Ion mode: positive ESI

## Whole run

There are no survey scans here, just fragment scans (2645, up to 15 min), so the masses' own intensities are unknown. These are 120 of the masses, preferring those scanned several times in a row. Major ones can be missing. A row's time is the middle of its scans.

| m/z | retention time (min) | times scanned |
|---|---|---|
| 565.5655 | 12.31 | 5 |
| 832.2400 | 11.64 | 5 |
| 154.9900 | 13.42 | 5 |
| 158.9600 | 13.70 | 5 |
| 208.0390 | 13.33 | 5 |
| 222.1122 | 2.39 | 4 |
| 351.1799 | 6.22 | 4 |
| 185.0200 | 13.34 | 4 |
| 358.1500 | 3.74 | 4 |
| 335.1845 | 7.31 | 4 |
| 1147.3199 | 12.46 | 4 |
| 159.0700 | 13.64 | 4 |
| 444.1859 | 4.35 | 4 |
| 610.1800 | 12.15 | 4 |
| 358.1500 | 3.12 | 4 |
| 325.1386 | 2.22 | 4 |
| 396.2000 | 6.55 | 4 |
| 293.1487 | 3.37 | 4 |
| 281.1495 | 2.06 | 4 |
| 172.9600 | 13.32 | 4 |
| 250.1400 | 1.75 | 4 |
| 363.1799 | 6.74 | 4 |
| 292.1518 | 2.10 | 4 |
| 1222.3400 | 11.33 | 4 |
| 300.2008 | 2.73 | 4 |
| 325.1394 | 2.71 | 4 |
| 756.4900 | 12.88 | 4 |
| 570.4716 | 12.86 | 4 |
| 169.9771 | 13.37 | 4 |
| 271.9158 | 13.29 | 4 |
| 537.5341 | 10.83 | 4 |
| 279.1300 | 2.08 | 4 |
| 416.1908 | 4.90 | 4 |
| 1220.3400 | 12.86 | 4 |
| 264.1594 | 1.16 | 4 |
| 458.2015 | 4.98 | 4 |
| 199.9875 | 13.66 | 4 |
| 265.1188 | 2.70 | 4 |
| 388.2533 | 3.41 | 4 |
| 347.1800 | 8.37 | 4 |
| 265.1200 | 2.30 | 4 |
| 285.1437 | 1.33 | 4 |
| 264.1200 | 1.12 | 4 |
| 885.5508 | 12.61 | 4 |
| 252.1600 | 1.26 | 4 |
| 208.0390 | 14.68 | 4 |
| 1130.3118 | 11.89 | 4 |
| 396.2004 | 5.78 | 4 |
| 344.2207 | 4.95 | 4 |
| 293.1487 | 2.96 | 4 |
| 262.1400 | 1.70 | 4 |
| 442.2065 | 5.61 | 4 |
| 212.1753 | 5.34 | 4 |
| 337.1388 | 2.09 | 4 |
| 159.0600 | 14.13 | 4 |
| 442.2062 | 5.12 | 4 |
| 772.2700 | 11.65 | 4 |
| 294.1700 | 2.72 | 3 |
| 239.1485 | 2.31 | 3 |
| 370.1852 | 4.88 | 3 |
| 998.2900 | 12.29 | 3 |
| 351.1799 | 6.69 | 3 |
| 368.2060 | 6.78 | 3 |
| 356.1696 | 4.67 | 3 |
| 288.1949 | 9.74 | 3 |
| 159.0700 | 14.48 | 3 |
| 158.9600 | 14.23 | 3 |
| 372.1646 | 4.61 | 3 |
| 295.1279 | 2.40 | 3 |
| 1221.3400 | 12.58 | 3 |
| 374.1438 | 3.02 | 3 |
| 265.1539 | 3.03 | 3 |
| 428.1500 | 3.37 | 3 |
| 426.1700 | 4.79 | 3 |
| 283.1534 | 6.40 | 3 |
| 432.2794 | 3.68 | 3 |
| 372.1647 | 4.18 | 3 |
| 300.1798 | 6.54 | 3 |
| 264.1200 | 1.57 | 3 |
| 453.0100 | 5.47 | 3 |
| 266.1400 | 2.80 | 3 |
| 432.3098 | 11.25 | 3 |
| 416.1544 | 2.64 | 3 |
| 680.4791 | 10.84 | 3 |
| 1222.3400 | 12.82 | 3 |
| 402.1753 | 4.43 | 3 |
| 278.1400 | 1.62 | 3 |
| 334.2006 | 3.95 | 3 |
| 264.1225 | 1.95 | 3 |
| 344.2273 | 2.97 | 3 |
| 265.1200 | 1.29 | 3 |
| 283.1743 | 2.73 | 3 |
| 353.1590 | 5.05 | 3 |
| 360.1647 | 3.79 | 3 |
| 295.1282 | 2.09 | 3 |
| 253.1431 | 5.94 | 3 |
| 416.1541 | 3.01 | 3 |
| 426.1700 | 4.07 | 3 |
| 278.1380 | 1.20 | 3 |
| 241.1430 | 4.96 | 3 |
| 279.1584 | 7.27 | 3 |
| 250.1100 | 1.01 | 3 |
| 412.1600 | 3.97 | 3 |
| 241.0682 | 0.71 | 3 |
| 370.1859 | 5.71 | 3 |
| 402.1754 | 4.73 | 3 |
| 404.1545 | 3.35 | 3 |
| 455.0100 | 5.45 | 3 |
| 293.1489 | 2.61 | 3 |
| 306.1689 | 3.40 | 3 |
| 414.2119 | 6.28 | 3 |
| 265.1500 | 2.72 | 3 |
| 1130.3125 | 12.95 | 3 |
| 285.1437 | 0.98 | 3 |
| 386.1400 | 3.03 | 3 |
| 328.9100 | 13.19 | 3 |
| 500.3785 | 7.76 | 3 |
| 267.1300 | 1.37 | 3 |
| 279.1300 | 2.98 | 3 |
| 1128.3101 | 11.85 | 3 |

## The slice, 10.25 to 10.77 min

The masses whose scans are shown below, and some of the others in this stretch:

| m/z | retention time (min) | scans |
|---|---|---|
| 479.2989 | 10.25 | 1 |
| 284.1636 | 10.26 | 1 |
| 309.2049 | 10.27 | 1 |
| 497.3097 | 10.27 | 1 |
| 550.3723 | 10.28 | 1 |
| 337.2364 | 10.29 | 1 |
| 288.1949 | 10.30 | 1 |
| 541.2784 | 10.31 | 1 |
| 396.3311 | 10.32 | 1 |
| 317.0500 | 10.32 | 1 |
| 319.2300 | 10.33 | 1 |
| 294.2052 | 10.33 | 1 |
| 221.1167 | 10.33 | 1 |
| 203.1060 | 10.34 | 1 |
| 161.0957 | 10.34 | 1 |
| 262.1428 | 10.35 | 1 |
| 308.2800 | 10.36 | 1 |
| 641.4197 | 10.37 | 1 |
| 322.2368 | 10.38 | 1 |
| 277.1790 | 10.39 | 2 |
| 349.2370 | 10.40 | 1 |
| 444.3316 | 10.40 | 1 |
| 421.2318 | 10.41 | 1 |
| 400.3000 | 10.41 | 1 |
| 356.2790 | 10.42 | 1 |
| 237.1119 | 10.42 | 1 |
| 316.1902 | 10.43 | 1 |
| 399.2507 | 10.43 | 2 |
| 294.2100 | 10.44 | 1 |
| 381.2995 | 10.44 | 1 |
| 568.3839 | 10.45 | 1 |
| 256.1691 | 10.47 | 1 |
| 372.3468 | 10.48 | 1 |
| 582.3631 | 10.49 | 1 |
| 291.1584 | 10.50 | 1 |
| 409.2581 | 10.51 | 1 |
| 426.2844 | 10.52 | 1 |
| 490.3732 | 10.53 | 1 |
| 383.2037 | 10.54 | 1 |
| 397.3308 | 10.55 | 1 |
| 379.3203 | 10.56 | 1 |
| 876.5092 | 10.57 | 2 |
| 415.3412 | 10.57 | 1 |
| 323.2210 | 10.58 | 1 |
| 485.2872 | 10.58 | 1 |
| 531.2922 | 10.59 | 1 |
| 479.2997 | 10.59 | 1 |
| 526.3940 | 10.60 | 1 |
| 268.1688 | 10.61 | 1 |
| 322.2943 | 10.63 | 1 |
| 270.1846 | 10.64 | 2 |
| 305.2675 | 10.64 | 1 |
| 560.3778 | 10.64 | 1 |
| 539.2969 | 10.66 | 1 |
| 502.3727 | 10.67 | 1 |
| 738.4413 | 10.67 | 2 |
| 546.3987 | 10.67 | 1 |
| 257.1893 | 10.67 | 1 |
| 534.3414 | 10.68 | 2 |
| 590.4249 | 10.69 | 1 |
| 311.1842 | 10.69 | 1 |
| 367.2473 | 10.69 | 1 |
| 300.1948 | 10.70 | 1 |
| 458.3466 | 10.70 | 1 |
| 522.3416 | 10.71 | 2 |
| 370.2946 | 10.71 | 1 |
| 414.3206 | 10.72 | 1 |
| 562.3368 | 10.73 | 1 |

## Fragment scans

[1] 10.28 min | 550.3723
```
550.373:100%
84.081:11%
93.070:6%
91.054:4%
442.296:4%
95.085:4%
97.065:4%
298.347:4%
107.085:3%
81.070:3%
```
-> Best ion formula, uncertain: C31H52NO7+. A better scan would help confirm this.
Peak formulas, by exact mass: m/z 550.373 precursor; m/z 298.347 C20H44N+; m/z 107.085 C8H11+; m/z 97.065 C6H9O+; m/z 95.085 C7H11+; m/z 93.070 C7H9+; m/z 91.054 C7H7+; m/z 84.081 C5H10N+; m/z 81.070 C6H9+

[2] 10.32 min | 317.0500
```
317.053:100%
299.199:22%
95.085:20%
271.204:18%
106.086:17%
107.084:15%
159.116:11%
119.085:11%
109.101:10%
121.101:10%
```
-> Low-mass fragments fit 109.101 C8H13+, 106.086 C4H12NO2+, 95.085 C7H11+.

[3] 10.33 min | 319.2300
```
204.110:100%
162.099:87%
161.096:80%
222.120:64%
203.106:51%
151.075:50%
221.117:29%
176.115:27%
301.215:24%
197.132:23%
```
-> Not annotated.

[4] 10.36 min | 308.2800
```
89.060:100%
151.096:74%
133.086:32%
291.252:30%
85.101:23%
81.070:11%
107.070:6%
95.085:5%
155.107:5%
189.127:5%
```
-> [M+NH4]+ of C16H34O4; a weak lead is 2-[2-(2-decoxyethoxy)ethoxy]ethanol, CCCCCCCCCCOCCOCCOCCO or something close to it.
Peak formulas, by exact mass: m/z 291.252 C16H35O4+ (NH3 lost); m/z 155.107 C9H15O2+; m/z 151.096 C6H15O4+ (C10H23N lost); m/z 107.070 C4H11O3+; m/z 95.085 C7H11+; m/z 85.101 C6H13+; m/z 81.070 C6H9+

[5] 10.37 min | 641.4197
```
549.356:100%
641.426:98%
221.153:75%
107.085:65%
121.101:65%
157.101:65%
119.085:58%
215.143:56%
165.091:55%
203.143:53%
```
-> Candidate ion formulas, none certain: C42H57O5+, score 0.61. The first would be C42H56O5 as [M+H]+. If C42H57O5+: peaks explained: 549.356 C35H49O5+, 221.153 C14H21O2+, 215.143 C15H19O+, 203.143 C14H19O+, 165.091 C10H13O2+, 157.101 C12H13+, 119.085 C9H11+, 107.085 C8H11+.

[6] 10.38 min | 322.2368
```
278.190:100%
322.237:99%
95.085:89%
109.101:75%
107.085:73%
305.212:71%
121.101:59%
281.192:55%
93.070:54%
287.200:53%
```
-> C19H32NO3+; most likely C19H28O3 as [M+NH4]+. No structure assigned.
Peak formulas, by exact mass: m/z 322.237 precursor; m/z 287.200 C19H27O2+ (H2O + NH3 lost); m/z 109.101 C8H13+; m/z 107.085 C8H11+; m/z 95.085 C7H11+; m/z 93.070 C7H9+

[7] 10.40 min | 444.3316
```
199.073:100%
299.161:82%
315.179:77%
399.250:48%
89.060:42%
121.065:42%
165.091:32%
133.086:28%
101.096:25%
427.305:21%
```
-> Composition C24H46NO6+; not identified further.
Peak formulas, by exact mass: m/z 427.305 C24H43O6+ (NH3 lost); m/z 315.179 C16H27O6+ (C8H19N lost); m/z 165.091 C10H13O2+; m/z 121.065 C8H9O+; m/z 101.096 C6H13O+

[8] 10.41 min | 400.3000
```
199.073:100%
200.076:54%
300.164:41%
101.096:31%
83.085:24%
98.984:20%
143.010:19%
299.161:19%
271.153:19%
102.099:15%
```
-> Low-mass fragments fit 101.096 C6H13O+, 83.085 C6H11+.

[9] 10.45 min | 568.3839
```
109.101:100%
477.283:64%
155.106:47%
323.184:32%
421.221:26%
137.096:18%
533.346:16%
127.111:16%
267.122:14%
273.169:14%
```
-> C31H54NO8+; most likely C31H50O8 as [M+NH4]+. No structure assigned.
Peak formulas, by exact mass: m/z 533.346 C31H49O7+ (H2O + NH3 lost); m/z 323.184 C18H27O5+; m/z 273.169 C14H25O5+; m/z 267.122 C14H19O5+; m/z 155.106 C9H15O2+; m/z 137.096 C9H13O+; m/z 127.111 C8H15O+; m/z 109.101 C8H13+

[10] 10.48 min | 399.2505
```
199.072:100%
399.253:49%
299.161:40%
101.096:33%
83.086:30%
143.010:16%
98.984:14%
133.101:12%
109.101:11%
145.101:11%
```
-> [M+H]+ of C18H39O7P, probably Tri(butoxyethyl)phosphate, CCCCOCCOP(=O)(OCCOCCCC)OCCOCCCC.
Candidates for C18H39O7P [M+H]+, with the chance of each: Tri(butoxyethyl)phosphate, CCCCOCCOP(=O)(OCCOCCCC)OCCOCCCC (0.77); tris(6-hydroxyhexyl) phosphate, O=P(OCCCCCCO)(OCCCCCCO)OCCCCCCO (0.06); tris(3-hydroxyhexyl) phosphate, CCCC(O)CCOP(=O)(OCCC(O)CCC)OCCC(O)CCC (0.05); other (0.12)
Peak formulas, by exact mass: m/z 399.253 precursor; m/z 299.161 C12H28O6P+ (C6H12O lost); m/z 199.072 C6H16O5P+; m/z 143.010 C2H8O5P+; m/z 109.101 C8H13+; m/z 101.096 C6H13O+; m/z 98.984 H4O4P+; m/z 83.086 C6H11+

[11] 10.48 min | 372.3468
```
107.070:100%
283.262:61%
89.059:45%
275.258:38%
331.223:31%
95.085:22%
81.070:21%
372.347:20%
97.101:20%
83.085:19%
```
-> C22H46NO3+; most likely C22H42O3 as [M+NH4]+. No structure assigned.
Peak formulas, by exact mass: m/z 372.347 precursor; m/z 283.262 C18H35O2+ (C4H11NO lost); m/z 275.258 C16H35O3+ (C6H11N lost); m/z 107.070 C4H11O3+; m/z 97.101 C7H13+; m/z 95.085 C7H11+; m/z 83.085 C6H11+; m/z 81.070 C6H9+

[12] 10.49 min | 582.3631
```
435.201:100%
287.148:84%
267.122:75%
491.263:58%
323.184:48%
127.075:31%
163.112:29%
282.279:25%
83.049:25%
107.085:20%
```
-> Best ion formula, uncertain: C31H52NO9+.
Peak formulas, by exact mass: m/z 323.184 C18H27O5+; m/z 287.148 C14H23O6+; m/z 282.279 C18H36NO+; m/z 267.122 C14H19O5+; m/z 163.112 C11H15O+; m/z 127.075 C7H11O2+; m/z 107.085 C8H11+; m/z 83.049 C5H7O+

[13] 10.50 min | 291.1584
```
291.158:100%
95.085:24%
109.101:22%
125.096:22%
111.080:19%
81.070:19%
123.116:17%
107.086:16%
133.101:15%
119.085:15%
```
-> C17H23O4+; most likely C17H22O4 as [M+H]+. No structure assigned.
Peak formulas, by exact mass: m/z 291.158 precursor; m/z 125.096 C8H13O+ (C9H10O3 lost); m/z 123.116 C9H15+ (C8H8O4 lost); m/z 119.085 C9H11+ (C8H12O4 lost); m/z 111.080 C7H11O+ (C10H12O3 lost); m/z 109.101 C8H13+ (C9H10O4 lost); m/z 107.086 C8H11+ (C9H12O4 lost); m/z 95.085 C7H11+ (C10H12O4 lost); m/z 81.070 C6H9+

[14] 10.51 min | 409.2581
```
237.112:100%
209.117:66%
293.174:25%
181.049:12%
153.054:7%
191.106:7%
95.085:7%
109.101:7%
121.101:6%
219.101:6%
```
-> C23H37O6+; most likely C23H36O6 as [M+H]+. No structure assigned.
Peak formulas, by exact mass: m/z 293.174 C17H25O4+ (C6H12O2 lost); m/z 237.112 C13H17O4+ (C10H20O2 lost); m/z 219.101 C13H15O3+ (C10H22O3 lost); m/z 209.117 C12H17O3+; m/z 191.106 C12H15O2+; m/z 181.049 C9H9O4+; m/z 153.054 C8H9O3+; m/z 109.101 C8H13+; m/z 95.085 C7H11+

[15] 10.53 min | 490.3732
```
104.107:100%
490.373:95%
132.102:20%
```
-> Likely LDGCC 16:0, CCCCCCCCCCCCCCCC(=O)OCC(O)COC(OCC[N+](C)(C)C)C(=O)[O-] or a close isomer (C26H51NO7, [M+H]+).
Peak formulas, by exact mass: m/z 490.373 precursor; m/z 132.102 C6H14NO2+; m/z 104.107 C5H14NO+

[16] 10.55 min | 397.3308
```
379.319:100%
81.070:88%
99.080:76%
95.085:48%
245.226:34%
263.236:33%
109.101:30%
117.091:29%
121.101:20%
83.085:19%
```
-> Likely the lipid MG 21:2 (C24H44O4, [M+H]+).
Peak formulas, by exact mass: m/z 379.319 C24H43O3+ (H2O lost); m/z 263.236 C18H31O+ (C6H14O3 lost); m/z 117.091 C6H13O2+; m/z 109.101 C8H13+; m/z 99.080 C6H11O+; m/z 95.085 C7H11+; m/z 83.085 C6H11+; m/z 81.070 C6H9+

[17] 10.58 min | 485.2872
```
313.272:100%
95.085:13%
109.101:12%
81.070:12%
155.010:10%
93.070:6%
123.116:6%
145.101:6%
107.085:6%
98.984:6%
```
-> Likely the lipid LPG 16:0 (C22H45O9P, [M+H]+).
Peak formulas, by exact mass: m/z 313.272 C19H37O3+ (C3H9O6P lost); m/z 155.010 C3H8O5P+; m/z 123.116 C9H15+; m/z 109.101 C8H13+; m/z 107.085 C8H11+; m/z 98.984 H4O4P+; m/z 95.085 C7H11+; m/z 93.070 C7H9+; m/z 81.070 C6H9+

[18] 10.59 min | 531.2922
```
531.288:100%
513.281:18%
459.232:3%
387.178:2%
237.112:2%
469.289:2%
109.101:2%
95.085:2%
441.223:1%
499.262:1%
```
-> Losses from the precursor: H2O to 513.281. Low-mass fragments fit 109.101 C8H13+, 95.085 C7H11+.

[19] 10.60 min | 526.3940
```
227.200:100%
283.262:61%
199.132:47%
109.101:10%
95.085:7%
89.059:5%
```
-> [M+NH4]+ of C26H52O9; a weak lead is CCCCCCCCCCCC(=O)OCCOCCOCCOCCOCCOCCOCCO or something close to it. A better scan would help confirm this.
Peak formulas, by exact mass: m/z 283.262 C18H35O2+; m/z 227.200 C14H27O2+; m/z 199.132 C11H19O3+; m/z 109.101 C8H13+; m/z 95.085 C7H11+; m/z 89.059 C4H9O2+

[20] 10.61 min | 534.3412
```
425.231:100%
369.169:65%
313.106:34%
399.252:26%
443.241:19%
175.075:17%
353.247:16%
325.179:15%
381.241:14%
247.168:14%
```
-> Best ion formula, uncertain: C30H48NO7+. Some main peaks are unassigned, so the spectrum may be mixed.

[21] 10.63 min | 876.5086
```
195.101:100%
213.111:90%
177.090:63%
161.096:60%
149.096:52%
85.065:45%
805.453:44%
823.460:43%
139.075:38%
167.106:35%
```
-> [M+NH4]+ of C47H70O14; a weak lead is CC1=CC(C)CC2(C)CCC(O2)C23CCC(C)(CC(O2)C2OC(C)(CC2=O)C2OC4(CCCC(O4)C(C)C(=O)OC4CC(C5(O)OCCC(C)C5O)OC4C=C1)CCC2O)O3 or something close to it.
Peak formulas, by exact mass: m/z 823.460 C47H67O12+ (2 H2O + NH3 lost); m/z 805.453 C47H65O11+; m/z 213.111 C11H17O4+; m/z 195.101 C11H15O3+; m/z 177.090 C11H13O2+; m/z 167.106 C10H15O2+; m/z 161.096 C11H13O+; m/z 149.096 C10H13O+; m/z 139.075 C8H11O2+; m/z 85.065 C5H9O+

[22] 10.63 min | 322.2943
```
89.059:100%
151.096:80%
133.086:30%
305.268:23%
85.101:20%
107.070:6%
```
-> [M+NH4]+ of C17H36O4; a weak lead is 2-[2-(2-undecoxyethoxy)ethoxy]ethanol, CCCCCCCCCCCOCCOCCOCCO or something close to it.
Peak formulas, by exact mass: m/z 305.268 C17H37O4+ (NH3 lost); m/z 151.096 C6H15O4+ (C11H25N lost); m/z 107.070 C4H11O3+; m/z 85.101 C6H13+

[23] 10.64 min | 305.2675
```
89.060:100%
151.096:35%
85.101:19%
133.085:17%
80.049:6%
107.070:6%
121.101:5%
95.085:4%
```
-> Comes out with scan 22, and together they fit one molecule, C17H36O4, as [M+NH4]+ there and [M+H]+ here. [M+H]+ of C17H36O4; a weak lead is 2-[2-(2-undecoxyethoxy)ethoxy]ethanol, CCCCCCCCCCCOCCOCCOCCO or something close to it. Likely class: Organooxygen compounds.
Peak formulas, by exact mass: m/z 151.096 C6H15O4+ (C11H22 lost); m/z 107.070 C4H11O3+ (C13H26O lost); m/z 95.085 C7H11+; m/z 85.101 C6H13+

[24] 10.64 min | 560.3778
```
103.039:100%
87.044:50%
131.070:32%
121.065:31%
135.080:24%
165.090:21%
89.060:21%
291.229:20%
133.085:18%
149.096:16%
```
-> [M+NH4]+ of C29H50O9; a weak lead is CCCCCCCCCc1ccc(OCCOCCOCCOCCOCCOCCOCC(=O)O)cc1 or something close to it.
Candidates for C29H50O9 [M+NH4]+, with the chance of each: CCCCCCCCCc1ccc(OCCOCCOCCOCCOCCOCCOCC(=O)O)cc1 (0.36); CCC(C)CCC(CC)c1ccc(OCCOCCOCCOCCOCCOCCOCC(=O)O)cc1 (0.08); other (0.56)
Peak formulas, by exact mass: m/z 165.090 C10H13O2+; m/z 149.096 C10H13O+; m/z 135.080 C9H11O+; m/z 131.070 C6H11O3+; m/z 121.065 C8H9O+; m/z 103.039 C4H7O3+; m/z 89.060 C4H9O2+; m/z 87.044 C4H7O2+

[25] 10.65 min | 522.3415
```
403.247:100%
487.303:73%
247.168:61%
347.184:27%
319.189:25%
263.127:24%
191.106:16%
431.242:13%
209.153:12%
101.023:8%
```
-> C29H48NO7+; most likely C29H44O7 as [M+NH4]+. No structure assigned.
Peak formulas, by exact mass: m/z 487.303 C29H43O6+ (H2O + NH3 lost); m/z 403.247 C24H35O5+ (C5H13NO2 lost); m/z 347.184 C20H27O5+ (C9H21NO2 lost); m/z 319.189 C19H27O4+; m/z 263.127 C15H19O4+; m/z 247.168 C16H23O2+; m/z 209.153 C13H21O2+; m/z 191.106 C12H15O2+; m/z 101.023 C4H5O3+

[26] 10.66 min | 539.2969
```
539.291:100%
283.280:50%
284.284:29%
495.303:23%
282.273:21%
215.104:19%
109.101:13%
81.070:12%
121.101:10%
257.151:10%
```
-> Low-mass fragments fit 109.101 C8H13+, 81.070 C6H9+.

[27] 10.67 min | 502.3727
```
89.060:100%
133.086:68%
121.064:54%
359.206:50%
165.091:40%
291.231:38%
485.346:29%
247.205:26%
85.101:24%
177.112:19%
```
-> C27H52NO7+; most likely C27H48O7 as [M+NH4]+. No structure assigned.
Candidates for C27H48O7 [M+NH4]+, with the chance of each: CCCCCCC(C)(C)c1ccc(OCCOCCOCCOCCOCCOCCO)cc1 (0.21); CCCCCCCCCc1ccc(OCCOCCOCCOCCOCCOCCO)cc1 (0.14); other (0.65)
Peak formulas, by exact mass: m/z 485.346 C27H49O7+ (NH3 lost); m/z 359.206 C18H31O7+ (C9H21N lost); m/z 247.205 C17H27O+; m/z 165.091 C10H13O2+; m/z 121.064 C8H9O+; m/z 85.101 C6H13+

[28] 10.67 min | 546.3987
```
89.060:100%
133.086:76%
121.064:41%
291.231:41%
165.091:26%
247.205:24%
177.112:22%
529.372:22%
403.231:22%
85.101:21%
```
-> [M+NH4]+ of C29H52O8; a weak lead is CCCCCCCCCc1ccc(OCCOCCOCCOCCOCCOCCOCCO)cc1 or something close to it.
Candidates for C29H52O8 [M+NH4]+, with the chance of each: CCCCCCCCCc1ccc(OCCOCCOCCOCCOCCOCCOCCO)cc1 (0.22); CCCCCCC(C)(C)c1ccc(OCCOCCOCCOCCOCCOCCOCCO)cc1 (0.18); other (0.60)
Peak formulas, by exact mass: m/z 529.372 C29H53O8+ (NH3 lost); m/z 403.231 C20H35O8+ (C9H21N lost); m/z 291.231 C19H31O2+; m/z 247.205 C17H27O+; m/z 165.091 C10H13O2+; m/z 121.064 C8H9O+; m/z 85.101 C6H13+

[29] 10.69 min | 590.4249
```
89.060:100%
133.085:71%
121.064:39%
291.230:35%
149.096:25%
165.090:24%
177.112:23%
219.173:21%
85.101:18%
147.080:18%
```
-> [M+NH4]+ of C31H56O9; a weak lead is CCCCCCCCCc1ccc(OCCOCCOCCOCCOCCOCCOCCOCCO)cc1 or something close to it. Likely class: Phenol ethers.
Candidates for C31H56O9 [M+NH4]+, with the chance of each: CCCCCCCCCc1ccc(OCCOCCOCCOCCOCCOCCOCCOCCO)cc1 (0.30); CCCCCCC(C)(C)c1ccc(OCCOCCOCCOCCOCCOCCOCCOCCO)cc1 (0.20); other (0.50)
Peak formulas, by exact mass: m/z 291.230 C19H31O2+; m/z 219.173 C15H23O+; m/z 165.090 C10H13O2+; m/z 149.096 C10H13O+; m/z 147.080 C10H11O+; m/z 121.064 C8H9O+; m/z 85.101 C6H13+

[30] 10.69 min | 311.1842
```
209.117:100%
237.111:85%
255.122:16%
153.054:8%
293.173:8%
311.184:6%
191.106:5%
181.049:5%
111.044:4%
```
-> Best ion formula, uncertain: C17H27O5+.
Peak formulas, by exact mass: m/z 311.184 precursor; m/z 293.173 C17H25O4+ (H2O lost); m/z 255.122 C13H19O5+ (C4H8 lost); m/z 237.111 C13H17O4+ (C4H10O lost); m/z 209.117 C12H17O3+ (C5H10O2 lost); m/z 191.106 C12H15O2+ (C5H12O3 lost); m/z 181.049 C9H9O4+ (C8H18O lost); m/z 153.054 C8H9O3+ (C9H18O2 lost); m/z 111.044 C6H7O2+

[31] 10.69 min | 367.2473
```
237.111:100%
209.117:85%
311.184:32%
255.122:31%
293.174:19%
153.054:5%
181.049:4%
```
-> Best ion formula, uncertain: C21H35O5+.
Peak formulas, by exact mass: m/z 311.184 C17H27O5+ (C4H8 lost); m/z 293.174 C17H25O4+ (C4H10O lost); m/z 255.122 C13H19O5+ (C8H16 lost); m/z 237.111 C13H17O4+ (C8H18O lost); m/z 209.117 C12H17O3+ (C9H18O2 lost); m/z 181.049 C9H9O4+ (C12H26O lost); m/z 153.054 C8H9O3+

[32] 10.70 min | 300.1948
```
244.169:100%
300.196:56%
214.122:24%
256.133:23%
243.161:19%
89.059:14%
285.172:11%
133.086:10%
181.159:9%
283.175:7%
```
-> C19H26NO2+; most likely C19H25NO2 as [M+H]+. No structure assigned.
Peak formulas, by exact mass: m/z 300.196 precursor; m/z 285.172 C18H23NO2+•; m/z 256.133 C16H18NO2+ (C3H8 lost); m/z 244.169 C16H22NO+ (C3H4O lost); m/z 243.161 C16H21NO+•; m/z 214.122 C14H16NO+ (C5H10O lost); m/z 181.159 C12H21O+ (C7H5NO lost)

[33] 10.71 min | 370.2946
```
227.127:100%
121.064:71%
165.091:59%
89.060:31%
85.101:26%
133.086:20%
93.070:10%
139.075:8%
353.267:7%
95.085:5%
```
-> C21H40NO4+; most likely C21H36O4 as [M+NH4]+. No structure assigned. Likely class: Phenol ethers.
Candidates for C21H36O4 [M+NH4]+, with the chance of each: CCCCCCC(C)(C)c1ccc(OCCOCCOCCO)cc1 (0.29); other (0.71)
Peak formulas, by exact mass: m/z 353.267 C21H37O4+ (NH3 lost); m/z 227.127 C12H19O4+ (C9H21N lost); m/z 165.091 C10H13O2+; m/z 139.075 C8H11O2+; m/z 121.064 C8H9O+; m/z 95.085 C7H11+; m/z 93.070 C7H9+; m/z 85.101 C6H13+

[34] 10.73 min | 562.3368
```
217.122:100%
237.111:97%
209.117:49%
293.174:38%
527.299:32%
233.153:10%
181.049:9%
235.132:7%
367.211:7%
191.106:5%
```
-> C31H48NO8+; most likely C31H44O8 as [M+NH4]+. No structure assigned.
Peak formulas, by exact mass: m/z 527.299 C31H43O7+ (H2O + NH3 lost); m/z 367.211 C20H31O6+ (C11H17NO2 lost); m/z 293.174 C17H25O4+; m/z 237.111 C13H17O4+; m/z 235.132 C14H19O3+; m/z 233.153 C15H21O2+; m/z 217.122 C14H17O2+; m/z 209.117 C12H17O3+; m/z 191.106 C12H15O2+; m/z 181.049 C9H9O4+

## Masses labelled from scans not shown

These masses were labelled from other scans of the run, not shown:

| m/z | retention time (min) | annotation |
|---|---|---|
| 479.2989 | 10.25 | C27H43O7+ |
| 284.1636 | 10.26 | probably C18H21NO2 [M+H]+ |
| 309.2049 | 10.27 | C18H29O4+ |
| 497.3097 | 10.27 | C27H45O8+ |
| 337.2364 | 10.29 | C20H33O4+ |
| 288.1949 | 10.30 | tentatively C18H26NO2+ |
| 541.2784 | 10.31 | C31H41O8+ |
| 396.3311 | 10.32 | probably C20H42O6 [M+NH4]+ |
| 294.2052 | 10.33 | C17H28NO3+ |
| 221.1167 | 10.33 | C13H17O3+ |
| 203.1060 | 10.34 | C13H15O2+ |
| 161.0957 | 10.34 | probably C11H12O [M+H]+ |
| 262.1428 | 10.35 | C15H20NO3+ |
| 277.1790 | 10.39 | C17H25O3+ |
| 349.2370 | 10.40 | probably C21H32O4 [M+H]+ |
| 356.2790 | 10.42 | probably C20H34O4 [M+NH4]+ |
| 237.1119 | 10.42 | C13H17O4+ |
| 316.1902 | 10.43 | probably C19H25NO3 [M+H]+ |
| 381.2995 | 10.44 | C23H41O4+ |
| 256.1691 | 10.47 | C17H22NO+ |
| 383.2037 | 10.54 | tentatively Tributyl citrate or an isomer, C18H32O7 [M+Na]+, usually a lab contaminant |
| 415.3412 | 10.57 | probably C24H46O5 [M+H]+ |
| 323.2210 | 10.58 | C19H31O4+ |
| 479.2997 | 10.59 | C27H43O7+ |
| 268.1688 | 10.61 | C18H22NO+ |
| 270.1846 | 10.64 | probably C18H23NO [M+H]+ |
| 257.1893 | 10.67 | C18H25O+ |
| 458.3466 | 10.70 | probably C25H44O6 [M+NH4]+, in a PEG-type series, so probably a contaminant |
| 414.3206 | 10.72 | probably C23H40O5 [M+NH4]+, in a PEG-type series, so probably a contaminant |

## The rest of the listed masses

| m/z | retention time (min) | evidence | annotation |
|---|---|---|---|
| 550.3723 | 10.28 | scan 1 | tentatively C31H52NO7+ |
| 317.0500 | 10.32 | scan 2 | unknown |
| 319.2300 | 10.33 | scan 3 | unknown |
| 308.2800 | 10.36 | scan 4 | tentatively 2-[2-(2-decoxyethoxy)ethoxy]ethanol or an isomer, C16H34O4 [M+NH4]+, usually a lab contaminant |
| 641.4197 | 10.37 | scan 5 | unknown |
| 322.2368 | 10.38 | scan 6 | probably C19H28O3 [M+NH4]+ |
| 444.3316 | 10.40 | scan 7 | C24H46NO6+ |
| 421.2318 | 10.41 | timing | probably [M+Na]+ of the molecule that gives 399.2507 (likely Tri(butoxyethyl)phosphate), usually a lab contaminant |
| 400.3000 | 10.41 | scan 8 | unknown |
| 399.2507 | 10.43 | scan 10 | likely Tri(butoxyethyl)phosphate, C18H39O7P [M+H]+, usually a lab contaminant |
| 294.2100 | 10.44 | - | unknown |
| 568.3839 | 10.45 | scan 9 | probably C31H50O8 [M+NH4]+ |
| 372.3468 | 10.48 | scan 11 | probably C22H42O3 [M+NH4]+ |
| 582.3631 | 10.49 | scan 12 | tentatively C31H52NO9+ |
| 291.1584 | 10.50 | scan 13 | probably C17H22O4 [M+H]+ |
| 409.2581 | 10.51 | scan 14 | probably C23H36O6 [M+H]+ |
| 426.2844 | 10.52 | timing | probably [M+NH4]+ of the molecule that gives 409.2581 (C23H36O6) |
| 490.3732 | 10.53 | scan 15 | likely LDGCC 16:0 or an isomer, C26H51NO7 [M+H]+ |
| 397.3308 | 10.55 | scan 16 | likely MG 21:2, C24H44O4 [M+H]+ |
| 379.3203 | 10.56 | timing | probably [M+H-H2O]+ of the molecule that gives 397.3308 (likely MG 21:2) |
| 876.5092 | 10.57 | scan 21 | tentatively CC1=CC(C)CC2(C)CCC(O2)C23CCC(C)(CC(O2)C2OC(C)(CC2=O)C2OC4(CCCC(O4)C(C)C(=O)OC4CC(C5(O)OCCC(C)C5O)OC4C=C1)CCC2O)O3 or an isomer, C47H70O14 [M+NH4]+ |
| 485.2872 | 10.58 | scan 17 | likely LPG 16:0, C22H45O9P [M+H]+ |
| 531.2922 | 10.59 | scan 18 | unknown |
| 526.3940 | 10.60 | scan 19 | tentatively CCCCCCCCCCCC(=O)OCCOCCOCCOCCOCCOCCOCCO or an isomer, C26H52O9 [M+NH4]+, usually a lab contaminant |
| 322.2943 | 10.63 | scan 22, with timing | probably [M+NH4]+ of the molecule that gives 305.2675 (tentatively 2-[2-(2-undecoxyethoxy)ethoxy]ethanol or an isomer), usually a lab contaminant |
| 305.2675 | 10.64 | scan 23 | tentatively 2-[2-(2-undecoxyethoxy)ethoxy]ethanol or an isomer, C17H36O4 [M+H]+, usually a lab contaminant |
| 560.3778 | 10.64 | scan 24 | tentatively CCCCCCCCCc1ccc(OCCOCCOCCOCCOCCOCCOCC(=O)O)cc1 or an isomer, C29H50O9 [M+NH4]+, usually a lab contaminant |
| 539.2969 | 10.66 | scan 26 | unknown |
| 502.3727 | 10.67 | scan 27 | probably C27H48O7 [M+NH4]+, in a PEG-type series, so probably a contaminant |
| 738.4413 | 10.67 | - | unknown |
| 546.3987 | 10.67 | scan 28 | tentatively CCCCCCCCCc1ccc(OCCOCCOCCOCCOCCOCCOCCO)cc1 or an isomer, C29H52O8 [M+NH4]+, usually a lab contaminant |
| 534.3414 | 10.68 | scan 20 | tentatively C30H48NO7+ (the spectrum may be mixed) |
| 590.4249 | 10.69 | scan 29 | tentatively CCCCCCCCCc1ccc(OCCOCCOCCOCCOCCOCCOCCOCCO)cc1 or an isomer, C31H56O9 [M+NH4]+, usually a lab contaminant |
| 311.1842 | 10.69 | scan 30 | tentatively C17H27O5+ |
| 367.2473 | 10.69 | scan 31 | tentatively C21H35O5+ |
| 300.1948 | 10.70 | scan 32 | probably C19H25NO2 [M+H]+ |
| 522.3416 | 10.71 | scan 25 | probably C29H44O7 [M+NH4]+ |
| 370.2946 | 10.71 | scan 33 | probably C21H36O4 [M+NH4]+, in a PEG-type series, so probably a contaminant |
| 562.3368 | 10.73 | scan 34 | probably C31H44O8 [M+NH4]+ |

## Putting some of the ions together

- At 10.43 min, 2 masses probably come from one molecule, likely Tri(butoxyethyl)phosphate (C18H39O7P), usually a lab contaminant: 399.2507 [M+H]+ and 421.2318 [M+Na]+.
- At 10.51 min, 2 masses probably come from one molecule, C23H36O6: 409.2581 [M+H]+ and 426.2844 [M+NH4]+.
- At 10.55 min, 2 masses probably come from one molecule, likely MG 21:2 (C24H44O4): 397.3308 [M+H]+ and 379.3203 [M+H-H2O]+.
- At 10.64 min, 2 masses probably come from one molecule, tentatively 2-[2-(2-undecoxyethoxy)ethoxy]ethanol or an isomer (C17H36O4), usually a lab contaminant: 305.2675 [M+H]+ and 322.2943 [M+NH4]+.